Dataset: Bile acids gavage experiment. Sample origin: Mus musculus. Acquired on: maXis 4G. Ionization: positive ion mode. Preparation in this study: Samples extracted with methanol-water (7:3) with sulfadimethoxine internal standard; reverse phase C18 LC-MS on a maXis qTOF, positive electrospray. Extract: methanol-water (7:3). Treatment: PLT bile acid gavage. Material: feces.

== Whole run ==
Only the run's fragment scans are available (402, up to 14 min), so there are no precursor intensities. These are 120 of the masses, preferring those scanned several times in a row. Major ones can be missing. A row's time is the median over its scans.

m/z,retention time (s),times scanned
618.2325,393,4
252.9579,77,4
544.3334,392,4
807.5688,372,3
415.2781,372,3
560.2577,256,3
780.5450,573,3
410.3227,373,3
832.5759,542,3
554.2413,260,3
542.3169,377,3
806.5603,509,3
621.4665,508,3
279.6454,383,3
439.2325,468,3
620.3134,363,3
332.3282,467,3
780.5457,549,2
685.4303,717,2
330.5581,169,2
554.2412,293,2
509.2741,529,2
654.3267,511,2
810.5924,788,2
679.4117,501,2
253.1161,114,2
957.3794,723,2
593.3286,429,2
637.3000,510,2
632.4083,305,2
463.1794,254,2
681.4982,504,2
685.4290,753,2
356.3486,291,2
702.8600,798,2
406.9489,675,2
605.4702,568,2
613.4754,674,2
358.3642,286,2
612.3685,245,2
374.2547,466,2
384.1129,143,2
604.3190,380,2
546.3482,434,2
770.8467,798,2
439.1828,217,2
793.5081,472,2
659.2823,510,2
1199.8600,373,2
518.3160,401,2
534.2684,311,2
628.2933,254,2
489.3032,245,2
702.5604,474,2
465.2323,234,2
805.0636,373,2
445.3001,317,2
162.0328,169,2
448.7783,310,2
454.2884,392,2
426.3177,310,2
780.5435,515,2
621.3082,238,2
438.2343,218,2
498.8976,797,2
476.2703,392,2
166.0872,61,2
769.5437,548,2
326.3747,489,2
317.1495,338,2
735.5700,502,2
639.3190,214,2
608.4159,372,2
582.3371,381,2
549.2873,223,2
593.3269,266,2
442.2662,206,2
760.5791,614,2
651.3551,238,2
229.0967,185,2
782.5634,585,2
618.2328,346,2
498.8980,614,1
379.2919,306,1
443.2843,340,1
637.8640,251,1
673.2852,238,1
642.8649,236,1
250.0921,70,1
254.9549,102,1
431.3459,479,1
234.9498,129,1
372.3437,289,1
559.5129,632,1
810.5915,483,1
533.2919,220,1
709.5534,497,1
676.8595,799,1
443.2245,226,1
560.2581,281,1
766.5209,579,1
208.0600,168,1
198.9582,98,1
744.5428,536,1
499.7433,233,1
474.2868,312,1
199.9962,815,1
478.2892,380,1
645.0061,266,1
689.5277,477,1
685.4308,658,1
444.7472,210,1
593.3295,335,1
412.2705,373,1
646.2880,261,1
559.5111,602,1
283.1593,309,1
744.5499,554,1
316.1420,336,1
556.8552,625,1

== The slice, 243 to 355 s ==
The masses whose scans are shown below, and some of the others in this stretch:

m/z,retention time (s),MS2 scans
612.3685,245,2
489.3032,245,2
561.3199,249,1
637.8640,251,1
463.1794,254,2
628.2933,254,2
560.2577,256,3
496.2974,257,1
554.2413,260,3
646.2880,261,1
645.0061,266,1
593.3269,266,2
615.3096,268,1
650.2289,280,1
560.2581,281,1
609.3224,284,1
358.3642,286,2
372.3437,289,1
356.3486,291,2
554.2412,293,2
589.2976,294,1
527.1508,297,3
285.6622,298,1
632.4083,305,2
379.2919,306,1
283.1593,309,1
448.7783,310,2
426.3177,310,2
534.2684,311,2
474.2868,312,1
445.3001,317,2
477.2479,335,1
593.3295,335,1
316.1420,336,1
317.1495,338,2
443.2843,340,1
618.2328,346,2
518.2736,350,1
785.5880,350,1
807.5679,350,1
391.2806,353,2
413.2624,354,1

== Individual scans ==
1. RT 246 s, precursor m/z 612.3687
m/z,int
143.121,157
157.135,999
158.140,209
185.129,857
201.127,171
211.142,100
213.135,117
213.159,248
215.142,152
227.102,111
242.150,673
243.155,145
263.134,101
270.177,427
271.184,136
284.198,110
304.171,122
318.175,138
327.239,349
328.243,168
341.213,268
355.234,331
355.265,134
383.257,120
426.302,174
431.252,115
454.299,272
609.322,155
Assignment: Ion C28H50N7O8+, likely [M+H]+ of C28H49N7O8; structure open. A better scan would help confirm this.
Peaks: 157.135 C8H17N2O+; 185.129 C9H17N2O2+; 211.142 C6H19N4O4+; 213.135 C9H17N4O2+; 227.102 C10H15N2O4+; 242.150 C11H20N3O3+; 263.134 C9H19N4O5+; 270.177 C8H24N5O5+; 284.198 C14H26N3O3+; 304.171 C21H22NO+; 318.175 C7H24N7O7+; 327.239 C16H31N4O3+; 454.299 C17H40N7O7+

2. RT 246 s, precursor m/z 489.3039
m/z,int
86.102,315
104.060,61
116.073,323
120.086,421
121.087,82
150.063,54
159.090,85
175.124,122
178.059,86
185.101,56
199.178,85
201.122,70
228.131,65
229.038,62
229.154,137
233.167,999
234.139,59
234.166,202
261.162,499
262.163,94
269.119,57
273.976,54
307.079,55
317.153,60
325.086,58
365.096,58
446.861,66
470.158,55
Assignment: Ion C26H41N4O5+, likely [M+H]+ of C26H40N4O5; structure open.
Peaks: 175.124 C11H15N2+; 201.122 C9H17N2O3+; 229.154 C11H21N2O3+; 233.167 C14H21N2O+; 261.162 C15H21N2O2+; 269.119 C17H17O3+
Candidates for C26H40N4O5 [M+H]+, with the chance of each: CC(C)CC(NC(=O)C(N)Cc1ccccc1)C(=O)NC(CC(C)C)C(=O)N1CCCC1C(=O)O (in silico) (4%); CCC(C)C(NC(=O)C(N)Cc1ccccc1)C(=O)NC(CC(C)C)C(=O)N1CCCC1C(=O)O (in silico) (4%); CCC(C)C(NC(=O)C(CC(C)C)NC(=O)C(N)Cc1ccccc1)C(=O)N1CCCC1C(=O)O (in silico) (3%); something else (89%)

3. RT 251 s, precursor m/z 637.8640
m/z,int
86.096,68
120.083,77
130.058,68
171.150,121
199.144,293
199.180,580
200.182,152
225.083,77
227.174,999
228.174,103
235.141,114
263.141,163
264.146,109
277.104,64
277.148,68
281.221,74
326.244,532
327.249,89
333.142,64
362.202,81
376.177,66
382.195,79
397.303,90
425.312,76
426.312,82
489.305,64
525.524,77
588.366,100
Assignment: Low-mass fragments fit 171.150 C9H19N2O+, 86.096 C5H12N+. Formula: undetermined. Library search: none.

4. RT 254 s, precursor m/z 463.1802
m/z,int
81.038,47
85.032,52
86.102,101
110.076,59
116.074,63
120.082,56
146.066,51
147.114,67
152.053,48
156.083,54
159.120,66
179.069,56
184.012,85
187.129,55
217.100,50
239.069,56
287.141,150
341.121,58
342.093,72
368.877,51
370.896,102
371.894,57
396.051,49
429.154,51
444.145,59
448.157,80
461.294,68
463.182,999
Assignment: Ion formula C24H28N2NaO6+; adduct and structure open. Another ion of the same compound would help confirm this.

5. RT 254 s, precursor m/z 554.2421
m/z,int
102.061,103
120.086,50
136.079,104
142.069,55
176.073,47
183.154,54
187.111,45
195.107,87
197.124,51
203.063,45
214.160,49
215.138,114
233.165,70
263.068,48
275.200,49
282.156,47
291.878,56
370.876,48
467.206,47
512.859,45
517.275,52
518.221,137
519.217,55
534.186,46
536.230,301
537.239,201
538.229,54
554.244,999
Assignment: Formula: undetermined. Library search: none.

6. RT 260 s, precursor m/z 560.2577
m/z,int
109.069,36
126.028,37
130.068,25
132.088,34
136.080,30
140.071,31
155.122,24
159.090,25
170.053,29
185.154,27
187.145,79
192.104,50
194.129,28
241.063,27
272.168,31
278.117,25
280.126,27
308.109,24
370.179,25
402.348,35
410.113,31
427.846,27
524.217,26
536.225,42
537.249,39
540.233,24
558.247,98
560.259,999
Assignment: Ion formula probably C28H38N3O9+. The call may need more than this one scan.

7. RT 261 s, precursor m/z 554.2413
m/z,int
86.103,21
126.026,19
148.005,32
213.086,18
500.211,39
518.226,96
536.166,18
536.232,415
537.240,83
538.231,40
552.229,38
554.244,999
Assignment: Precursor loses H2O to 536.232, 2 H2O to 518.226. Formula: undetermined. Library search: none.

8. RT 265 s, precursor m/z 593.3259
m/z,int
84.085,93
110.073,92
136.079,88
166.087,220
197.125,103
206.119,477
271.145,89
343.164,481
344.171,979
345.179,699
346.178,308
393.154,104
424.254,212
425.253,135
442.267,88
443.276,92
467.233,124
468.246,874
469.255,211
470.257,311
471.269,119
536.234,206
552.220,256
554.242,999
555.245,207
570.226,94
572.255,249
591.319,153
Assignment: Ion C33H45N4O6+, likely [M+H]+ of C33H44N4O6; structure open. Class: Tetrapyrroles and derivatives. A better scan would help confirm this.
Peaks: 166.087 C9H12NO2+; 197.125 C5H17N4O4+; 206.119 C12H16NO2+; 271.145 C16H19N2O2+; 393.154 C21H21N4O4+; 467.233 C30H31N2O3+; 468.246 C26H34N3O5+; 469.255 C26H35N3O5+•; 470.257 C27H36NO6+; 471.269 C30H35N2O3+
Candidates for C33H44N4O6 [M+H]+, with the chance of each: CCC1=C(C)C(=O)NC1CC1=NC(=Cc2[nH]c(CC3NC(=O)C(CC)C3C)c(C)c2CCC(=O)O)C(CCC(=O)O)=C1C (in silico) (9%); CCC=C(C)C(Cc1[nH]c(C=C2N=C(CC3NC(=O)C(C)=C3CC)C(C)=C2CCC(=O)O)c(CCC(=O)O)c1C)NC=O (3%); something else (88%)

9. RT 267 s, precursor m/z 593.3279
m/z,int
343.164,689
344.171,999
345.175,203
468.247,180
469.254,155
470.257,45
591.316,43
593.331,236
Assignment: Ion C33H45N4O6+, likely [M+H]+ of C33H44N4O6; structure open. Class: Tetrapyrroles and derivatives.
Peaks: 344.171 C14H24N4O6+•; 468.247 C26H34N3O5+; 593.331 C33H45N4O6+ (precursor)
Candidates for C33H44N4O6 [M+H]+, with the chance of each: CCC1=C(C)C(Cc2[nH]c(C=C3N=C(CC4NC(=O)C(C)C4CC)C(C)=C3CCC(=O)O)c(CCC(=O)O)c2C)NC1=O (in silico) (16%); something else (84%)

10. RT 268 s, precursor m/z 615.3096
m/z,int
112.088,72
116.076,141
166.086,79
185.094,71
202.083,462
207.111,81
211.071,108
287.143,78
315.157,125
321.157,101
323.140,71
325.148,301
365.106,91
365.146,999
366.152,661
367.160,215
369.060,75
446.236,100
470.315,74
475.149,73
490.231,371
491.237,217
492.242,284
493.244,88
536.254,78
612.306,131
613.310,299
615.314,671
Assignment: Appears at about the same time as scan 8, and together they fit one molecule, C33H44N4O6, as [M+H]+ there and [M+Na]+ here. Tentatively Urobilinogen, CCC1=C(C)C(Cc2[nH]c(Cc3[nH]c(CC4NC(=O)C(C)=C4CC)c(C)c3CCC(=O)O)c(CCC(=O)O)c2C)NC1=O (C33H44N4O6, [M+Na]+).
Peaks: 112.088 C5H10N3+; 166.086 C9H12NO2+; 185.094 C11H14NaO+; 202.083 C7H12N3O4+; 207.111 C9H16N2NaO2+; 325.148 C12H22N4NaO5+; 491.237 C32H31N2O3+
Candidates for C33H44N4O6 [M+Na]+, with the chance of each: Urobilinogen, CCC1=C(C)C(Cc2[nH]c(Cc3[nH]c(CC4NC(=O)C(C)=C4CC)c(C)c3CCC(=O)O)c(CCC(=O)O)c2C)NC1=O (55%); CCC1=C(C)C(Cc2[nH]c(Cc3[nH]c(CC4NC(=O)C(CC)=C4C)c(C)c3CCC(=O)O)c(CCC(=O)O)c2C)NC1=O (5%); something else (40%)

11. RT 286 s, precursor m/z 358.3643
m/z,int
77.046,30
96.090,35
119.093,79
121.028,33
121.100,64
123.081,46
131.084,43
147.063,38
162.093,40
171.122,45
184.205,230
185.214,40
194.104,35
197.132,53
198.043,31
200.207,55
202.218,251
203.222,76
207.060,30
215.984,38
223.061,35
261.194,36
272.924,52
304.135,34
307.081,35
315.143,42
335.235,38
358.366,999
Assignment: Ion formula probably C22H48NO2+. A better scan would help confirm this.

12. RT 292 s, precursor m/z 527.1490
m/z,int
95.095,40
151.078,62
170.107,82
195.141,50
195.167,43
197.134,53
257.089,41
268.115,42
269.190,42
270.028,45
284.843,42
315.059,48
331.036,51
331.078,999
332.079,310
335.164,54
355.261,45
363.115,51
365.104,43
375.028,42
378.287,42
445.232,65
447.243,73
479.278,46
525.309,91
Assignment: Ion formula probably C25H28NaO11+.
Peaks: 197.134 C15H17+; 331.078 C15H16NaO7+

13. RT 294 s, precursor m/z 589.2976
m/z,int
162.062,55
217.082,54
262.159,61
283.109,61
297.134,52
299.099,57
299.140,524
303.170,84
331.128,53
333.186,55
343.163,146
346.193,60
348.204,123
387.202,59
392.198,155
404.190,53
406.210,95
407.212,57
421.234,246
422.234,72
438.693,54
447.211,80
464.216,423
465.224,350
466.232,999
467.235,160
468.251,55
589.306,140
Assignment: Ion C33H41N4O6+, likely [M+H]+ of C33H40N4O6; structure open. Class: Tetrapyrroles and derivatives.
Peaks: 217.082 C8H13N2O5+; 262.159 C19H20N+; 283.109 C16H15N2O3+; 299.099 C11H15N4O6+; 299.140 C17H19N2O3+; 303.170 C17H23N2O3+; 331.128 C17H19N2O5+; 333.186 C23H25O2+; 343.163 C14H23N4O6+; 346.193 C22H24N3O+; 348.204 C19H28N2O4+•; 387.202 C20H27N4O4+; 392.198 C23H26N3O3+; 421.234 C22H33N2O6+; 422.234 C26H32NO4+; 464.216 C26H30N3O5+; 465.224 C28H33O6+; 466.232 C26H32N3O5+; 589.306 C33H41N4O6+ (precursor)
Candidates for C33H40N4O6 [M+H]+, with the chance of each: CC=C1C(=CC2=NC(=Cc3[nH]c(CC4NC(=O)C(CC)=C4C)c(C)c3CCC(=O)O)C(CCC(=O)O)=C2C)NC(=O)C1C (in silico) (12%); something else (88%)

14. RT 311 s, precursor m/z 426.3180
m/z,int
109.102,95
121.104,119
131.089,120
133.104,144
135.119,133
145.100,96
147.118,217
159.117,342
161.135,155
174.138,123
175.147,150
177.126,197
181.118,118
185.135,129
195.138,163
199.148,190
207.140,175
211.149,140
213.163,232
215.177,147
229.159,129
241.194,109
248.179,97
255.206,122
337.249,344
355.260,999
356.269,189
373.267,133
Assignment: Ion formula C24H44NO5+; adduct and structure open. A better scan would help confirm this.

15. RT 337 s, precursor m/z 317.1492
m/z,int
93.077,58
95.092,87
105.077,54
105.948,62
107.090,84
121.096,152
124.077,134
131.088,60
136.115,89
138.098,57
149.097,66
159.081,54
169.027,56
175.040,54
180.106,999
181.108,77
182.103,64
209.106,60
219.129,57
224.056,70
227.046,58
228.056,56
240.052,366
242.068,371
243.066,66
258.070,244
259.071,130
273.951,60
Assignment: Low-mass fragments fit 149.097 C10H13O+, 121.096 C4H13N2O2+. Formula: undetermined. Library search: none.

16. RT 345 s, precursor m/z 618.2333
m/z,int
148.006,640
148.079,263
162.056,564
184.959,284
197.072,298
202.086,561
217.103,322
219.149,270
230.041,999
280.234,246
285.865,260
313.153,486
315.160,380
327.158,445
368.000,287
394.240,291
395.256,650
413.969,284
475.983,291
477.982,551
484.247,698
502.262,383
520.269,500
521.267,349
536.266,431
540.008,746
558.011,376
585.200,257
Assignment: Ion formula probably C26H45NNaO10S2+. A better scan would help confirm this.
Peaks: 148.006 C4H6NO3S+; 148.079 C6H14NOS+; 162.056 C9H8NO2+; 184.959 C3H5O5S2+; 520.269 C26H43NNaO6S+ (loss of H2O4S); 536.266 C26H43NNaO7S+ (loss of H2O3S)

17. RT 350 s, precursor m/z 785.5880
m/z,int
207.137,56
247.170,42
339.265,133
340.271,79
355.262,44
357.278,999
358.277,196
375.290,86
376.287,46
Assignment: Ion formula C48H81O8+; adduct and structure open. Class: Steroids and steroid derivatives.
Peaks: 207.137 C13H19O2+; 247.170 C16H23O2+; 355.262 C24H35O2+; 357.278 C24H37O2+; 375.290 C24H39O3+

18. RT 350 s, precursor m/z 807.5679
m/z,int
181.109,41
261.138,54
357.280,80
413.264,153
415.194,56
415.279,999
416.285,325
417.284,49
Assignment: Ion formula C48H80NaO8+; adduct and structure open.
Peaks: 357.280 C24H37O2+; 413.264 C24H38NaO4+; 415.279 C24H40NaO4+

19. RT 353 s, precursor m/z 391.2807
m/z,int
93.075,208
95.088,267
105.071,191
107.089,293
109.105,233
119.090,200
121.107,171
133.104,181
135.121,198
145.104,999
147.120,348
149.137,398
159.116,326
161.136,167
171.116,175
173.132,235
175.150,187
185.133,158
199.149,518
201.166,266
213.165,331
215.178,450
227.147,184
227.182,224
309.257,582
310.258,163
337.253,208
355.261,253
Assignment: Ion formula C24H39O4+; adduct and structure open. A better scan would help confirm this. Much of the strong signal is not assigned to this ion.

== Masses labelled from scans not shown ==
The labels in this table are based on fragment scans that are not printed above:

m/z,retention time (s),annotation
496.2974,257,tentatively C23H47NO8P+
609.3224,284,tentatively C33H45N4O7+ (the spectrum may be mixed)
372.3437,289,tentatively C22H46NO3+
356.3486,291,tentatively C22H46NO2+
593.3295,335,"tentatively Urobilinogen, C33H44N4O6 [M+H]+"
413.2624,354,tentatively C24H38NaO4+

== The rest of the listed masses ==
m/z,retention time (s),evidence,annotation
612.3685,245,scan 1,probably C28H49N7O8 [M+H]+
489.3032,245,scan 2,probably C26H40N4O5 [M+H]+
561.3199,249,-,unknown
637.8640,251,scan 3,unknown
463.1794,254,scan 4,probably C24H28N2NaO6+
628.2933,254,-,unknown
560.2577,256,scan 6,tentatively C28H38N3O9+
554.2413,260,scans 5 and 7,unknown
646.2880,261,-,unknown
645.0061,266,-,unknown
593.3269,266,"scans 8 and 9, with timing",probably [M+H]+ of the molecule that gives 615.3096 (tentatively Urobilinogen)
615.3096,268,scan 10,"tentatively Urobilinogen, C33H44N4O6 [M+Na]+"
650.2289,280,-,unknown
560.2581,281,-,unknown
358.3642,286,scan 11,tentatively C22H48NO2+
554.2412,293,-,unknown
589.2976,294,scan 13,probably C33H40N4O6 [M+H]+
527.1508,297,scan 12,tentatively C25H28NaO11+
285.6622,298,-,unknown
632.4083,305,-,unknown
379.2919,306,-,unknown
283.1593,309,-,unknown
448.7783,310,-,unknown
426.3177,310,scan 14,probably C24H44NO5+
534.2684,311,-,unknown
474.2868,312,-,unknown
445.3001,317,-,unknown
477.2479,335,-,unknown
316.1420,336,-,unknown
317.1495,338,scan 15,unknown
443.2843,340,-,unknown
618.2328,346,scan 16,tentatively C26H45NNaO10S2+
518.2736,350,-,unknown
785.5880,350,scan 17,C48H81O8+
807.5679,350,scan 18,C48H80NaO8+
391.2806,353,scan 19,probably C24H39O4+ (the spectrum may be mixed)

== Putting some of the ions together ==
- At 268 s, 2 masses probably come from one molecule, tentatively Urobilinogen (C33H44N4O6): 615.3096 [M+Na]+ and 593.3269 [M+H]+.